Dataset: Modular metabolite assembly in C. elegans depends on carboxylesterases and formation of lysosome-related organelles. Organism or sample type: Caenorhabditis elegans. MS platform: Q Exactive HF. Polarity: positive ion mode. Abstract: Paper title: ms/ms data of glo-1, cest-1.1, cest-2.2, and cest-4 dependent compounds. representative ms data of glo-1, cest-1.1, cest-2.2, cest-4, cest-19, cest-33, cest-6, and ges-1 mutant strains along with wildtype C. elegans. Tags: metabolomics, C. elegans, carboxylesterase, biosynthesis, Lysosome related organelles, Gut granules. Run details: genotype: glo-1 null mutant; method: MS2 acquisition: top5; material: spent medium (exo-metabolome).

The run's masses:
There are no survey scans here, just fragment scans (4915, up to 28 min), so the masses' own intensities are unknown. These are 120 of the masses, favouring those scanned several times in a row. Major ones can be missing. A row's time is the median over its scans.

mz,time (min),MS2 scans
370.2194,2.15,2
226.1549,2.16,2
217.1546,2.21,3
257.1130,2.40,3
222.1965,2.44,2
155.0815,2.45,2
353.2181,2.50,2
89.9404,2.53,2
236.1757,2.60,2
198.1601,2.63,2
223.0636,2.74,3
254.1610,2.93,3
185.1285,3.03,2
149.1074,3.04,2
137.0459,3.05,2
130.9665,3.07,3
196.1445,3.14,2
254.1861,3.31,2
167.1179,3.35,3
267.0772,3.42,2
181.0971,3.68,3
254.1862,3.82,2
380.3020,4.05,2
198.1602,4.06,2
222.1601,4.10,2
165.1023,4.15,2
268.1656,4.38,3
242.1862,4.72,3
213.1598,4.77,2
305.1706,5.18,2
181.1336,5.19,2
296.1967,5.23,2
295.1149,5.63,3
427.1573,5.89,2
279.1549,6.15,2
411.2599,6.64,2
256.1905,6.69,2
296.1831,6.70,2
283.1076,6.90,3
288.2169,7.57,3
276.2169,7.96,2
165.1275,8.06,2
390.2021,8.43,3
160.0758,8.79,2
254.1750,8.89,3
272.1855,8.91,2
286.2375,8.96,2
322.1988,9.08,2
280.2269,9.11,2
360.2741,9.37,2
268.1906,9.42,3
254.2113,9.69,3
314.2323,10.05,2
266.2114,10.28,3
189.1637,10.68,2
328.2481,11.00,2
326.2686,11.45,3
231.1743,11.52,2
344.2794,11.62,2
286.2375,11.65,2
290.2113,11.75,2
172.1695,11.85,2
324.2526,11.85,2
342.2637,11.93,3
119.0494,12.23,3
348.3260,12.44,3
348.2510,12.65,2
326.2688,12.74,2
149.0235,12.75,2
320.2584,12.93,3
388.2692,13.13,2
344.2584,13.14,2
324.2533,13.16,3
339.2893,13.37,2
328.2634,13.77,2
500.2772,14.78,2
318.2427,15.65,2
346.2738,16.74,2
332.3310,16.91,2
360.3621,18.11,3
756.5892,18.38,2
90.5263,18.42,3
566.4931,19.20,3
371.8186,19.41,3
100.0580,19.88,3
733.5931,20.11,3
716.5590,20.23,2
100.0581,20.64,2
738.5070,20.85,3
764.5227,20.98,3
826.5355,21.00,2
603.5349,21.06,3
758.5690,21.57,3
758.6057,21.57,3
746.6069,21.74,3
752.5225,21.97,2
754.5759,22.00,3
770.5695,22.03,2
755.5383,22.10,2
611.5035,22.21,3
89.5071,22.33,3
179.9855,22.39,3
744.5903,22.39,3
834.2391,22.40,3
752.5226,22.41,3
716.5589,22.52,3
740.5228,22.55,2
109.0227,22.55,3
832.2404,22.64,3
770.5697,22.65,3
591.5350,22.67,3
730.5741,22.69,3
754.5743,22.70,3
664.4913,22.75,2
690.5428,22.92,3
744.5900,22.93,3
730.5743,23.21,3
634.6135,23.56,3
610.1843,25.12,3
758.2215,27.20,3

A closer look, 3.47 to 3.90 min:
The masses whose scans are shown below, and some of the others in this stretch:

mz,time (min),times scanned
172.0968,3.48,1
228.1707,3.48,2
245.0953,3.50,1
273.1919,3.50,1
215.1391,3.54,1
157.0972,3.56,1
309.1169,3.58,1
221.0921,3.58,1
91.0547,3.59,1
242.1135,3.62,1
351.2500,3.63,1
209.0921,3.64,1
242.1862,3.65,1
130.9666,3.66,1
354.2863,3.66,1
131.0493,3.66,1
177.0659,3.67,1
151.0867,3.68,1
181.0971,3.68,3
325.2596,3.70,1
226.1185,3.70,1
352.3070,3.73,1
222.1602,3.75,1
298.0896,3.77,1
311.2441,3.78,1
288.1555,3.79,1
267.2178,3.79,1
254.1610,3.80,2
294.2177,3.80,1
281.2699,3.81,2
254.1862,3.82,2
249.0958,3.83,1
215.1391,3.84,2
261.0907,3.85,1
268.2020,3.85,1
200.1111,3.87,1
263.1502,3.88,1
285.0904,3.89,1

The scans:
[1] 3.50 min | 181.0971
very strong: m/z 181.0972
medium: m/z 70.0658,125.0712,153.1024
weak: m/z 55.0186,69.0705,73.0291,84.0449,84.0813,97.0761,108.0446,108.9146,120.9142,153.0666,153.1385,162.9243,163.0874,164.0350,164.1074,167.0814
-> The ion is C9H13N2O2+.
Peaks:
- 181.0972 C9H13N2O2+ precursor
- 153.1024 C8H13N2O+
- 153.0666 C7H9N2O2+
- 125.0712 C6H9N2O+
- 84.0813 C5H10N+
- 84.0449 C4H6NO+
- 73.0291 C3H5O2+
- 70.0658 C4H8N+
- 55.0186 C3H3O+

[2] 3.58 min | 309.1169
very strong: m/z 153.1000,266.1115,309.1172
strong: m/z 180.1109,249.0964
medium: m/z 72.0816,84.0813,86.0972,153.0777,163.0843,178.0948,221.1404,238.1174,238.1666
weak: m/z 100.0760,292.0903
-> The ion is C11H18N4NaO5+. This ion alone may not settle the call.
Peaks:
- 309.1172 C11H18N4NaO5+ precursor
- 266.1115 C10H17N3NaO4+
- 249.0964 C9H14N4NaO3+
- 238.1174 C9H17N3NaO3+
- 180.1109 C7H15N3NaO+
- 178.0948 C7H13N3NaO+
- 163.0843 C7H12N2NaO+
- 153.1000 C6H14N2NaO+
- 153.0777 C6H9N4O+
- 100.0760 C5H10NO+
- 86.0972 C5H12N+
- 84.0813 C5H10N+
- 72.0816 C4H10N+

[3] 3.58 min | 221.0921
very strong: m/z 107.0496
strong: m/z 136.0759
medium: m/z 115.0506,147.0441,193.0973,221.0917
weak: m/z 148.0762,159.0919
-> The ion is C11H13N2O3+. Class: Carboxylic acids and derivatives.
Peaks:
- 221.0917 C11H13N2O3+ precursor
- 193.0973 C10H13N2O2+
- 159.0919 C10H11N2+
- 148.0762 C9H10NO+
- 147.0441 C9H7O2+
- 136.0759 C8H10NO+
- 115.0506 C4H7N2O2+
- 107.0496 C7H7O+

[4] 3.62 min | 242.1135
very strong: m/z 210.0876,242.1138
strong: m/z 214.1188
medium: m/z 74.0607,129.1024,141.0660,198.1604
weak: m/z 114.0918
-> The ion is C10H16N3O4+.
Peaks:
- 242.1138 C10H16N3O4+ precursor
- 214.1188 C9H16N3O3+
- 210.0876 C9H12N3O3+
- 141.0660 C6H9N2O2+
- 129.1024 C6H13N2O+
- 114.0918 C6H12NO+
- 74.0607 C3H8NO+

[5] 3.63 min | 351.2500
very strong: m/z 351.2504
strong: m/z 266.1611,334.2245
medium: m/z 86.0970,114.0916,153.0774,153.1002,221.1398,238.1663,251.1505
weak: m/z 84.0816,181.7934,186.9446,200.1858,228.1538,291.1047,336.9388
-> Formula candidates: C16H35N2O6+, score 0.61. Assuming C16H35N2O6+: assigned product ions: 334.2245 C16H32NO6+, 266.1611 C11H24NO6+, 251.1505 C11H23O6+, 238.1663 C10H24NO5+, 221.1398 C10H21O5+, 153.0774 C5H13O5+, 114.0916 C6H12NO+, 86.0970 C5H12N+, 84.0816 C5H10N+. Losses from the precursor: NH3 to 334.2245.

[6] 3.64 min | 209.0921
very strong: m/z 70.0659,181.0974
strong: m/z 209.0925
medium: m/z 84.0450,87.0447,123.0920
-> The ion is C10H13N2O3+. Class: Carboxylic acids and derivatives.
Peaks:
- 209.0925 C10H13N2O3+ precursor
- 181.0974 C9H13N2O2+
- 123.0920 C7H11N2+
- 87.0447 C4H7O2+
- 84.0450 C4H6NO+
- 70.0659 C4H8N+

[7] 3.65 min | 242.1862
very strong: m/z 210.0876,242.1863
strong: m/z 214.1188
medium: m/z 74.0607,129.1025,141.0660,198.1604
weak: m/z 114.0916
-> By mass alone: 141.0660 C6H9N2O2+, 129.1025 C6H13N2O+, 74.0607 C3H8NO+.

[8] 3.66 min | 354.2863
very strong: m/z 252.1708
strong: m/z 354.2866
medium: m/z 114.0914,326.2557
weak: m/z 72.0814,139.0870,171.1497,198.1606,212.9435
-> Losses from the precursor: C2H4 to 326.2557. By mass alone: 114.0914 C6H12NO+.

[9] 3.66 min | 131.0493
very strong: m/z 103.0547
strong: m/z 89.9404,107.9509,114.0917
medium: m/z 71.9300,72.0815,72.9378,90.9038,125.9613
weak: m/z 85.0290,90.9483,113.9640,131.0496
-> [M+H-H2O]+ of C9H8O2; best candidate, uncertain: Cinnamic acid, O=C(O)C=Cc1ccccc1. Much of the strong signal is not assigned to this ion.

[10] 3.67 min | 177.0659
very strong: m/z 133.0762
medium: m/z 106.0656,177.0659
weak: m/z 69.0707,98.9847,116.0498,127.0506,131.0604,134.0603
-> C9H9N2O2+; most likely C9H8N2O2 as [M+H]+. No structure assigned. Class: Indoles and derivatives.
Peaks:
- 177.0659 C9H9N2O2+ precursor
- 133.0762 C8H9N2+
- 106.0656 C7H8N+

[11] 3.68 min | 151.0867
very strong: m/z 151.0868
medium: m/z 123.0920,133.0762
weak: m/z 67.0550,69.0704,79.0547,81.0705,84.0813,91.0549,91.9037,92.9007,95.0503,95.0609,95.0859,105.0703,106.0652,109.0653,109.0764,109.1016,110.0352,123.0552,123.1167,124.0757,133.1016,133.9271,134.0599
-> The ion is C8H11N2O+.
Peaks:
- 151.0868 C8H11N2O+ precursor
- 134.0599 C8H8NO+
- 133.0762 C8H9N2+
- 124.0757 C7H10NO+
- 123.0920 C7H11N2+
- 109.0764 C6H9N2+
- 109.0653 C7H9O+
- 106.0652 C7H8N+
- 95.0859 C7H11+
- 95.0609 C5H7N2+
- 91.0549 C7H7+
- 84.0813 C5H10N+
- 81.0705 C6H9+
- 67.0550 C5H7+

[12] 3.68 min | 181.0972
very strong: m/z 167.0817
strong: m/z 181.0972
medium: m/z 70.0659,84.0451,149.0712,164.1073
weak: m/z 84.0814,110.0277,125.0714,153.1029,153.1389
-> The ion is C9H13N2O2+.
Peaks:
- 181.0972 C9H13N2O2+ precursor
- 167.0817 C8H11N2O2+
- 149.0712 C8H9N2O+
- 84.0814 C5H10N+
- 84.0451 C4H6NO+
- 70.0659 C4H8N+

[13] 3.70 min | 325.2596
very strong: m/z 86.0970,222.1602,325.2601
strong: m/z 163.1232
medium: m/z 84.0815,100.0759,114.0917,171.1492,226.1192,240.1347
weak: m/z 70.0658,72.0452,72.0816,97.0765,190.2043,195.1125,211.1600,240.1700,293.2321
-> By mass alone: 163.1232 C10H15N2+, 114.0917 C6H12NO+, 100.0759 C5H10NO+, 86.0970 C5H12N+, 84.0815 C5H10N+, 70.0658 C4H8N+.

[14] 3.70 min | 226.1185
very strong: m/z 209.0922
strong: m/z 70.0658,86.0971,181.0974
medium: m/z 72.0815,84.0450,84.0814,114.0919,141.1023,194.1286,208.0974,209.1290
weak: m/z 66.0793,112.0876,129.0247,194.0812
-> C10H16N3O3+; most likely C10H15N3O3 as [M+H]+. No structure assigned. Class: Carboxylic acids and derivatives.
Peaks:
- 209.0922 C10H13N2O3+
- 181.0974 C9H13N2O2+
- 141.1023 C7H13N2O+
- 114.0919 C6H12NO+
- 112.0876 C5H10N3+
- 86.0971 C5H12N+
- 84.0814 C5H10N+
- 84.0450 C4H6NO+
- 72.0815 C4H10N+
- 70.0658 C4H8N+
Ranked candidates for C10H15N3O3 [M+H]+:
- 5-oxo-N-(pyrrolidine-2-carbonyl)pyrrolidine-2-carboxamide, O=C1CCC(C(=O)NC(=O)C2CCCN2)N1, p=0.14
- NC(=O)CCC1NC(=O)C2CCCN2C1=O (in silico), p=0.03
- not listed, p=0.83

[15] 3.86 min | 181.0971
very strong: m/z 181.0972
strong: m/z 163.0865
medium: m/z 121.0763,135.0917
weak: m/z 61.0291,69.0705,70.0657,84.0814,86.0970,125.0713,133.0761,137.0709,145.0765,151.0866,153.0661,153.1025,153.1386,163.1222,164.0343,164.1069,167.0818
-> The ion is C9H13N2O2+.
Peaks:
- 181.0972 C9H13N2O2+ precursor
- 167.0818 C8H11N2O2+
- 163.0865 C9H11N2O+
- 145.0765 C9H9N2+
- 137.0709 C7H9N2O+
- 135.0917 C8H11N2+
- 133.0761 C8H9N2+
- 125.0713 C6H9N2O+
- 121.0763 C7H9N2+
- 84.0814 C5H10N+
- 70.0657 C4H8N+

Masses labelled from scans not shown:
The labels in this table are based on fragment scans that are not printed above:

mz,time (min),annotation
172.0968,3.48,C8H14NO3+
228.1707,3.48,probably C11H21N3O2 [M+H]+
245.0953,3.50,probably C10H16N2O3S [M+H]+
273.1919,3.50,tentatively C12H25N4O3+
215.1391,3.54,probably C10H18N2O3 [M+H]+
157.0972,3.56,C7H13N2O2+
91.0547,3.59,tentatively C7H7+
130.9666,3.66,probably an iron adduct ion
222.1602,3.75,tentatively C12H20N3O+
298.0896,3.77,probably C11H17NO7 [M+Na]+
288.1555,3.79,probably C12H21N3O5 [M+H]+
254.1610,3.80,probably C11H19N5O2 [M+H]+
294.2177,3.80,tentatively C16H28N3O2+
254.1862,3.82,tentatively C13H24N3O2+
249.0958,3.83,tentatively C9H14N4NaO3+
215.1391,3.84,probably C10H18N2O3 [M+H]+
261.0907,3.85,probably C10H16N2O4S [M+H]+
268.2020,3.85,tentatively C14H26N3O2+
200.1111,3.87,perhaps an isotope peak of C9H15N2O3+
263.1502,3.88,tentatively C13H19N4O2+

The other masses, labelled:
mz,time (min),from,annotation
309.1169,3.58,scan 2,probably C11H18N4NaO5+
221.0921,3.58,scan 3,C11H13N2O3+
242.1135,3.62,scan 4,C10H16N3O4+
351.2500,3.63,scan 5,unlabelled
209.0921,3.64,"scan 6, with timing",probably [M+H-NH3]+ of the molecule that gives 226.1185 (C10H15N3O3)
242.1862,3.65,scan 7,unlabelled
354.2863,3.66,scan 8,unlabelled
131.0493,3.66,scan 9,"tentatively Cinnamic acid, C9H8O2 [M+H-H2O]+ (the spectrum may be mixed)"
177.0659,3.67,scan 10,probably C9H8N2O2 [M+H]+
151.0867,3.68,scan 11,C8H11N2O+
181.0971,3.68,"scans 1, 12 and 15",C9H13N2O2+
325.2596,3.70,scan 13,unlabelled
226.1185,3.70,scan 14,probably C10H15N3O3 [M+H]+
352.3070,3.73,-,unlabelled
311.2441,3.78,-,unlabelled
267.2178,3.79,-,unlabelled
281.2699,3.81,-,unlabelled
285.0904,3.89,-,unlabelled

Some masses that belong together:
- At 3.70 min, 2 masses probably come from one molecule, C10H15N3O3: 226.1185 [M+H]+ and 209.0921 [M+H-NH3]+.